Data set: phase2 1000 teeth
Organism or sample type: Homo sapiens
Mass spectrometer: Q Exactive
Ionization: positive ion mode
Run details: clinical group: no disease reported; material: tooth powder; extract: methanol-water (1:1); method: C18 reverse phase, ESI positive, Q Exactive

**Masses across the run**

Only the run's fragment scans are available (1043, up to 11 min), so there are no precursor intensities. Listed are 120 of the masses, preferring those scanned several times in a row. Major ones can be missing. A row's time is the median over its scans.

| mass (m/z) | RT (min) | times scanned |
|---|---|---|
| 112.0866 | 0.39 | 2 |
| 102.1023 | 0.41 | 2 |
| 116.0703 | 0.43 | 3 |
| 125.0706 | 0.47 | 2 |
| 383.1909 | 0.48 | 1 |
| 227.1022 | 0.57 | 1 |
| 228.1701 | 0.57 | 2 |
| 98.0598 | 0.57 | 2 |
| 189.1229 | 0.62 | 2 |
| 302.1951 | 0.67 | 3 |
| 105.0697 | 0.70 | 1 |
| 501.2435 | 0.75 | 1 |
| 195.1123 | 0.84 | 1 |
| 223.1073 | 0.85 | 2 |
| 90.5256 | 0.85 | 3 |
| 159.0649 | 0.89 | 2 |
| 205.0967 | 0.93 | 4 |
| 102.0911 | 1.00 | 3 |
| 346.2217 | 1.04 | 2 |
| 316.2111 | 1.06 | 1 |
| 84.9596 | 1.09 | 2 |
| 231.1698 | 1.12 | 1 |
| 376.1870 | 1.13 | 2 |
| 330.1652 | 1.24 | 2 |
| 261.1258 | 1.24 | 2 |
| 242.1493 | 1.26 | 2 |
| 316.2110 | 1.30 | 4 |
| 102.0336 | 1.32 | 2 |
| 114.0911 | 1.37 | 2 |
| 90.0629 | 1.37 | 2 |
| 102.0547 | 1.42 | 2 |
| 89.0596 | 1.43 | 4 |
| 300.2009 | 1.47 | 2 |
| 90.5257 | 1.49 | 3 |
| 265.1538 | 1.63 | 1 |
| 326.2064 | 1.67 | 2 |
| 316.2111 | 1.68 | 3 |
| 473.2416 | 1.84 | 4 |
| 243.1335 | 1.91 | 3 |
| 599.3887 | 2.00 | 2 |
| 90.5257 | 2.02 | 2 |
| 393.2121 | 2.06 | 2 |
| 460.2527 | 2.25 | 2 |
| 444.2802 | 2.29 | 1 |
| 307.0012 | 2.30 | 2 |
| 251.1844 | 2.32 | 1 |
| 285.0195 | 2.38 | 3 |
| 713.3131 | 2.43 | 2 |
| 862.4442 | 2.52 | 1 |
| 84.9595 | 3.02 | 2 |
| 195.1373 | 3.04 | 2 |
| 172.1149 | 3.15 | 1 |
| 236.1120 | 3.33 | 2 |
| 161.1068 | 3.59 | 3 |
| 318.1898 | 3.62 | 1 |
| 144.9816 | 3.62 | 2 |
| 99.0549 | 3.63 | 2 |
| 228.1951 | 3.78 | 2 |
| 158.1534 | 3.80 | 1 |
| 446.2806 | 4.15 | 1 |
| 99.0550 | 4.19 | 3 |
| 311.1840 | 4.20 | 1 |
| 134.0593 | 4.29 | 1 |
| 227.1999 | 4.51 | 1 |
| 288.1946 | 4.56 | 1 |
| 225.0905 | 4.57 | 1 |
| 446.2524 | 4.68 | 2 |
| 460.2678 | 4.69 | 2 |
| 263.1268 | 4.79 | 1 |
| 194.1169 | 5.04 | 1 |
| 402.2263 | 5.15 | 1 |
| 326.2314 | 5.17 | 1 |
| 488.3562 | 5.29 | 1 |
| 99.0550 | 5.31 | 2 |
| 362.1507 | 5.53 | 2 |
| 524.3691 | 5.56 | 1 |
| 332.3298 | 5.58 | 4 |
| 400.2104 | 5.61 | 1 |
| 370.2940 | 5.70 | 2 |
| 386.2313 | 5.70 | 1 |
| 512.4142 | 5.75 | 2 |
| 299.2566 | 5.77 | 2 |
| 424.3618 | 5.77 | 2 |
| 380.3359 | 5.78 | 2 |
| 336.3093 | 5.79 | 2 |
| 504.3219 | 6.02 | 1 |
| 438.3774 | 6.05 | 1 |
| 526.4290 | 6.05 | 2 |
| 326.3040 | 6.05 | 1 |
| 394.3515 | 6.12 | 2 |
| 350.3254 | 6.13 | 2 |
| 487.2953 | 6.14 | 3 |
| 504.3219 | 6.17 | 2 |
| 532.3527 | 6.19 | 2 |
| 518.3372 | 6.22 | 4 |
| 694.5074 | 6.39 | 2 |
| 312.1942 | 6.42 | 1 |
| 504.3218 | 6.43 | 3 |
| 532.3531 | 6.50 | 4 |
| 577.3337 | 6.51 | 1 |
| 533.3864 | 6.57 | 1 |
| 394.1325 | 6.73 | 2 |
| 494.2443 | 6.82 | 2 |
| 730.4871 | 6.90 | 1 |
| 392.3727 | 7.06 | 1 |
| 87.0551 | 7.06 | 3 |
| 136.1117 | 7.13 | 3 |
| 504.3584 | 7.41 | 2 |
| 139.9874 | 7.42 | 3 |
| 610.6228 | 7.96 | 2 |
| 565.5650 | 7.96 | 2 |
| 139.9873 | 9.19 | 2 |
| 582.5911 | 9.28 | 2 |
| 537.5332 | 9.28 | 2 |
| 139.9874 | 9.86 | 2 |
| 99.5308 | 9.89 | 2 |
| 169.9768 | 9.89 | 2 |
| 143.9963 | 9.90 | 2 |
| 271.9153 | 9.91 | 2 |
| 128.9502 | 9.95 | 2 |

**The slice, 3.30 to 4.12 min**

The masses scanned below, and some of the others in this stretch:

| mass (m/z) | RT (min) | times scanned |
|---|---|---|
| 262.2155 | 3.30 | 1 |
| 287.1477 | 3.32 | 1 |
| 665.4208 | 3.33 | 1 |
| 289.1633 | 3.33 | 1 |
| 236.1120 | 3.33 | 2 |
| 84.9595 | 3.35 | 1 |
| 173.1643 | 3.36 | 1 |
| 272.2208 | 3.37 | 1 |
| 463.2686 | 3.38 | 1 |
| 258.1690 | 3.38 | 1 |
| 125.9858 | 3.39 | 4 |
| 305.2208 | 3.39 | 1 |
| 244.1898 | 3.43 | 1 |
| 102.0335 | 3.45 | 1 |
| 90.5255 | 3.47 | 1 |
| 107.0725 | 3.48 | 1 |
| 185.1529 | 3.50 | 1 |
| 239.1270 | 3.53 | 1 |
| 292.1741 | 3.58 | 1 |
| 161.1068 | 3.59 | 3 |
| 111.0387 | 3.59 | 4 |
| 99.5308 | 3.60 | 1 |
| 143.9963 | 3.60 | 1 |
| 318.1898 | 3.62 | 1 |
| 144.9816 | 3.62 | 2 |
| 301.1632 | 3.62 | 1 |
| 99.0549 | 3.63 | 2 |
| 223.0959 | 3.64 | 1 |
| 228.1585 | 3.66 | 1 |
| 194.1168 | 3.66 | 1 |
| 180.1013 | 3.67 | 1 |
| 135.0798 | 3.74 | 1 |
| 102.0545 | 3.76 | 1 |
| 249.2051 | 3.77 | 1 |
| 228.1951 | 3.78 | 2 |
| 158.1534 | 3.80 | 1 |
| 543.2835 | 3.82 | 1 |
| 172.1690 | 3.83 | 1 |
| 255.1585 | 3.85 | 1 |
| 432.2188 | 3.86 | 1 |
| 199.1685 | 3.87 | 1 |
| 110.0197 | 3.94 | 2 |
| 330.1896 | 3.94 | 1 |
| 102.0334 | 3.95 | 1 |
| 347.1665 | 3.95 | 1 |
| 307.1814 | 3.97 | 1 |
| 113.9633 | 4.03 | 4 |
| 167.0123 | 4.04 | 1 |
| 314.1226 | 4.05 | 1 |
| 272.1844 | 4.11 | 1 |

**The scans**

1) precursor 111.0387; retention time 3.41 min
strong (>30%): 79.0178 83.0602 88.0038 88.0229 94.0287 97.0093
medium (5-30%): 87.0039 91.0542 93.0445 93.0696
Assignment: No formula scored well. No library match.

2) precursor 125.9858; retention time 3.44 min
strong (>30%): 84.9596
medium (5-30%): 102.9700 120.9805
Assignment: Likely calcium adduct ion: CaC3H4NO2+.

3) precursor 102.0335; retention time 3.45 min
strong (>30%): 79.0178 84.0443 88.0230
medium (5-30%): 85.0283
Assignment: Ion formula probably C7H4N+. This ion alone may not settle the call. Some main peaks are unassigned, so the spectrum may be mixed.

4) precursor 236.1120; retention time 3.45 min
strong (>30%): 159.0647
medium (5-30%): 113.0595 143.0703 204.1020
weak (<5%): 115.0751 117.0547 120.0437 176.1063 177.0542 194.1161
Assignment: Likely triacetin, CC(=O)OCC(COC(C)=O)OC(C)=O (C9H14O6, [M+NH4]+).
Peak assignments: 113.0595 = C6H9O2+; 143.0703 = C7H11O3+ (loss of C2H7NO3); 159.0647 = C7H11O4+ (loss of C2H7NO2)
Structure candidates for C9H14O6 [M+NH4]+, most likely first: triacetin, CC(=O)OCC(COC(C)=O)OC(C)=O 88%; something else 12%

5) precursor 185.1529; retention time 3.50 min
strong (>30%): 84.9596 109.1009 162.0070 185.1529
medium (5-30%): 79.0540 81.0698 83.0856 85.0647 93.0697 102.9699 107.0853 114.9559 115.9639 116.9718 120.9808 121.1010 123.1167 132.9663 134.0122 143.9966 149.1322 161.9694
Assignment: C11H21O2+; most likely C11H20O2 as [M+H]+. No structure assigned. Some main peaks are unassigned, so the spectrum may be mixed.

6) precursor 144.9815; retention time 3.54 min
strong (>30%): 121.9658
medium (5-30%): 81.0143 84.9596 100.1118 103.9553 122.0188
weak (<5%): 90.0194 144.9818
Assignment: Reads as inorganic or metal-containing ion.

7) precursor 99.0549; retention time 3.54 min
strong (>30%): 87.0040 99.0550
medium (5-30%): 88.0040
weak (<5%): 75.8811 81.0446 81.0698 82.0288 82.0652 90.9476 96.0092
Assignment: Ion formula probably C4H7N2O+.

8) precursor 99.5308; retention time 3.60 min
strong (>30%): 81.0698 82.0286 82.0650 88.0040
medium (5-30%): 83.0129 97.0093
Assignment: No formula scored well. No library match.

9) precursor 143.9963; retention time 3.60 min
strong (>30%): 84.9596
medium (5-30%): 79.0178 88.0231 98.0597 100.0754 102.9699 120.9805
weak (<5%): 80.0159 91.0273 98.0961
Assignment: Likely calcium adduct ion: CaC3H6NO3+.

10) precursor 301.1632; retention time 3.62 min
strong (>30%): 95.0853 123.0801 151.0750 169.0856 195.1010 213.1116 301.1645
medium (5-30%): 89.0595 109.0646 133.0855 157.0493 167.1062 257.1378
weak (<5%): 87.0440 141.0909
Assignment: Ion formula probably C15H25O6+. This ion alone may not settle the call.
Peak assignments: 89.0595 = C4H9O2+; 95.0853 = C7H11+; 109.0646 = C7H9O+; 123.0801 = C8H11O+; 133.0855 = C6H13O3+; 151.0750 = C9H11O2+; 157.0493 = C7H9O4+; 167.1062 = C10H15O2+; 169.0856 = C9H13O3+; 195.1010 = C11H15O3+; 213.1116 = C11H17O4+ (loss of C4H8O2); 257.1378 = C13H21O5+ (loss of C2H4O); 301.1645 = C15H25O6+ (precursor)

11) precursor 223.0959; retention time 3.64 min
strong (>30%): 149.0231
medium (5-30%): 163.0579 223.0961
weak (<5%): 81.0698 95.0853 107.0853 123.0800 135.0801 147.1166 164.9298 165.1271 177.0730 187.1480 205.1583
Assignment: [M+H]+ of C12H14O4; a weak lead is Monobutyl phthalate, CCCCOC(=O)c1ccccc1C(=O)O or something close to it.
Peak assignments: 107.0853 = C8H11+; 123.0800 = C8H11O+; 149.0231 = C8H5O3+ (loss of C4H10O); 223.0961 = C12H15O4+ (precursor)
Structure candidates for C12H14O4 [M+H]+, most likely first: Monobutyl phthalate, CCCCOC(=O)c1ccccc1C(=O)O 38%; Diethyl phthalate, CCOC(=O)c1ccccc1C(=O)OCC 11%; something else 51%

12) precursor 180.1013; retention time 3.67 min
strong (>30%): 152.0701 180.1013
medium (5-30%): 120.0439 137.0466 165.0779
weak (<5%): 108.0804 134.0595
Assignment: Tentatively ethyl 4-(methylamino)benzoate, CCOC(=O)c1ccc(NC)cc1 (C10H13NO2, [M+H]+). Likely class: Benzene and substituted derivatives.
Peak assignments: 120.0439 = C7H6NO+ (loss of C3H8O); 137.0466 = C7H7NO2+•; 152.0701 = C8H10NO2+ (loss of C2H4); 165.0779 = C9H11NO2+•; 180.1013 = C10H14NO2+ (precursor)
Structure candidates for C10H13NO2 [M+H]+, most likely first: ethyl 4-(methylamino)benzoate, CCOC(=O)c1ccc(NC)cc1 54%; something else 46%

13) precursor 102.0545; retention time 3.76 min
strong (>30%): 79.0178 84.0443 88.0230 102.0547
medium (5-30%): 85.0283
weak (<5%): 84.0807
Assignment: C4H8NO2+; most likely C4H7NO2 as [M+H]+. No structure assigned.

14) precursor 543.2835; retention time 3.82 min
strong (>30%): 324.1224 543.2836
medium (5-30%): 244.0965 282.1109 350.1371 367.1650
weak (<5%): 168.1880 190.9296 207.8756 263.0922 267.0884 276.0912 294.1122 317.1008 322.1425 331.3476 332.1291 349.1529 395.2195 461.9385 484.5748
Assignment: Tentative formulas, best first: C33H39N2O5+, score 0.22. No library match.

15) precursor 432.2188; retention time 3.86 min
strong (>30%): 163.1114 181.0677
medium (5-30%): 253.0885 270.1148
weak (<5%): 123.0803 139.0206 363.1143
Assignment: C24H34NO4S+; most likely C24H33NO4S as [M+H]+. No structure assigned.
Peak assignments: 163.1114 = C11H15O+; 181.0677 = C10H13OS+; 253.0885 = C13H17O3S+; 270.1148 = C13H20NO3S+

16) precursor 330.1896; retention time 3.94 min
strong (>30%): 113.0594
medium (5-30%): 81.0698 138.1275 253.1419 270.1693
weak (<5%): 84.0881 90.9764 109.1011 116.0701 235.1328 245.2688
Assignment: Ion formula probably C16H28NO6+. This ion alone may not settle the call.
Peak assignments: 81.0698 = C6H9+; 109.1011 = C8H13+; 113.0594 = C6H9O2+; 138.1275 = C9H16N+; 235.1328 = C14H19O3+; 253.1419 = C14H21O4+ (loss of C2H7NO2); 270.1693 = C14H24NO4+ (loss of C2H4O2)

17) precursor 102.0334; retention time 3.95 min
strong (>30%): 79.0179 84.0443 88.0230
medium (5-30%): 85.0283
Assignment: Ion formula probably C7H4N+. This ion alone may not settle the call. Some main peaks are unassigned, so the spectrum may be mixed.

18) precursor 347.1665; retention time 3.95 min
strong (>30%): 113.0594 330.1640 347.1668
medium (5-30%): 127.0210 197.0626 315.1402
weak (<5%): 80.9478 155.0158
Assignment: Low-mass fragments fit 113.0594 C6H9O2+. Tentative formulas, best first: C20H27O3S+, score 0.45. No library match.

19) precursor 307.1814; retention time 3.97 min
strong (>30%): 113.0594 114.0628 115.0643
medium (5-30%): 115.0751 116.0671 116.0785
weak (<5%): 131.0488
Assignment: No formula scored well. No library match.

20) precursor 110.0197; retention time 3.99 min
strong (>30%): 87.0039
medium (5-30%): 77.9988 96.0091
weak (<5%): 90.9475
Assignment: Reads as inorganic or metal-containing ion. A better scan would help confirm this.

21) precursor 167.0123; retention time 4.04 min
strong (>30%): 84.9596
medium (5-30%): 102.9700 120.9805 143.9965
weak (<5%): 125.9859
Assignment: Reads as inorganic or metal-containing ion.

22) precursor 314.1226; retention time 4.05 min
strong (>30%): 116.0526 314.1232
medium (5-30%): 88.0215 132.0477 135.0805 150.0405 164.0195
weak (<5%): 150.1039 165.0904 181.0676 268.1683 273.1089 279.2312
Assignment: Low-mass fragments fit 135.0805 C9H11O+. Tentative formulas, best first: C15H24NO2S2+, score 0.11. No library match.

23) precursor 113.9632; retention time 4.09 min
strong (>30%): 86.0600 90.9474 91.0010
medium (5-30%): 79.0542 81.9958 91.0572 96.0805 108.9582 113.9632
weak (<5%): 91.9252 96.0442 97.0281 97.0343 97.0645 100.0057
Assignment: No formula scored well. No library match.

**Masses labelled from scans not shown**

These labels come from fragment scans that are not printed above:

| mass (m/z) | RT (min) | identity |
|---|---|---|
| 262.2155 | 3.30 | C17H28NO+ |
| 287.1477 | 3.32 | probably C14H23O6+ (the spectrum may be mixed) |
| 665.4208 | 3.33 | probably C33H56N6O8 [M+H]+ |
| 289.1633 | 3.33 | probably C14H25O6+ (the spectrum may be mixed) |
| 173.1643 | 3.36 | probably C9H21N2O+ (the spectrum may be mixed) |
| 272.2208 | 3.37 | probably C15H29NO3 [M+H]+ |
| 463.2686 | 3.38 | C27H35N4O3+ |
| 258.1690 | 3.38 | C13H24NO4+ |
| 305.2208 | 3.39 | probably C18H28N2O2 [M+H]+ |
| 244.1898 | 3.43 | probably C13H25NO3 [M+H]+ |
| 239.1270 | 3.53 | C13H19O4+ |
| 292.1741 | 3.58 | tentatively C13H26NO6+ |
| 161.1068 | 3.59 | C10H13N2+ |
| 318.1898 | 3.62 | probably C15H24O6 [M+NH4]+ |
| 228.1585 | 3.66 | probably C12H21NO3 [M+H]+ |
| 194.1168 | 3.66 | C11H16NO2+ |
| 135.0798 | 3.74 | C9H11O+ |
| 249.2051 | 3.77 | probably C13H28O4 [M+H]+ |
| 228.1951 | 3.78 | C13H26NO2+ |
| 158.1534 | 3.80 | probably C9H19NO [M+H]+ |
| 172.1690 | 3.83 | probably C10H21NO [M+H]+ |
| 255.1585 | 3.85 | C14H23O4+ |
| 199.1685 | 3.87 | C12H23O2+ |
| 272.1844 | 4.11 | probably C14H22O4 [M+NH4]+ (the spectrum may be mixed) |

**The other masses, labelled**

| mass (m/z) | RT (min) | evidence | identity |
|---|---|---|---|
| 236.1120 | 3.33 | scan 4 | likely triacetin, C9H14O6 [M+NH4]+ |
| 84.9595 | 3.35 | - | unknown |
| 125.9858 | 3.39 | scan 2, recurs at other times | probably a calcium adduct ion (perhaps background, or a peak's tail) |
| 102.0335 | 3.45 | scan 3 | tentatively C7H4N+ (the spectrum may be mixed) |
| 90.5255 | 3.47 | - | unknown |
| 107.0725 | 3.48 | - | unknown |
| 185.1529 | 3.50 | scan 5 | probably C11H20O2 [M+H]+ (the spectrum may be mixed) |
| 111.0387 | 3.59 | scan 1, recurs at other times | unknown (perhaps background, or a peak's tail) |
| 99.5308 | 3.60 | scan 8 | unknown |
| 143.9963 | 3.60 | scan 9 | probably a calcium adduct ion |
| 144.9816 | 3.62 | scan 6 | probably an inorganic or metal-containing ion |
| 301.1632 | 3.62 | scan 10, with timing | probably [M+H]+ of the molecule that gives 318.1898 (C15H24O6) |
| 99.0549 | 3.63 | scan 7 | tentatively C4H7N2O+ |
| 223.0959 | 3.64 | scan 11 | tentatively Monobutyl phthalate or an isomer, C12H14O4 [M+H]+, usually a lab contaminant |
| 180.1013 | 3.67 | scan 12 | tentatively ethyl 4-(methylamino)benzoate, C10H13NO2 [M+H]+ |
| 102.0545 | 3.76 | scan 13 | probably C4H7NO2 [M+H]+ |
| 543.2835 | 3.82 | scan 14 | unknown |
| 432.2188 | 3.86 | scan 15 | probably C24H33NO4S [M+H]+ |
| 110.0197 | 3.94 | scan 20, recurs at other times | probably an inorganic or metal-containing ion (perhaps background, or a peak's tail) |
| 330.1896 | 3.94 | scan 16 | tentatively C16H28NO6+ |
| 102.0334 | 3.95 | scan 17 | tentatively C7H4N+ (the spectrum may be mixed) |
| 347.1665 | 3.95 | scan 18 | unknown |
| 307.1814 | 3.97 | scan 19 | unknown |
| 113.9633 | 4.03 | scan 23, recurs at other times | unknown (perhaps background, or a peak's tail) |
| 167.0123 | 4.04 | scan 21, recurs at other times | probably an inorganic or metal-containing ion (perhaps background, or a peak's tail) |
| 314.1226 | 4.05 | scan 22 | unknown |

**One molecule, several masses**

- At 3.62 min, 2 masses probably come from one molecule, C15H24O6: 318.1898 [M+NH4]+ and 301.1632 [M+H]+.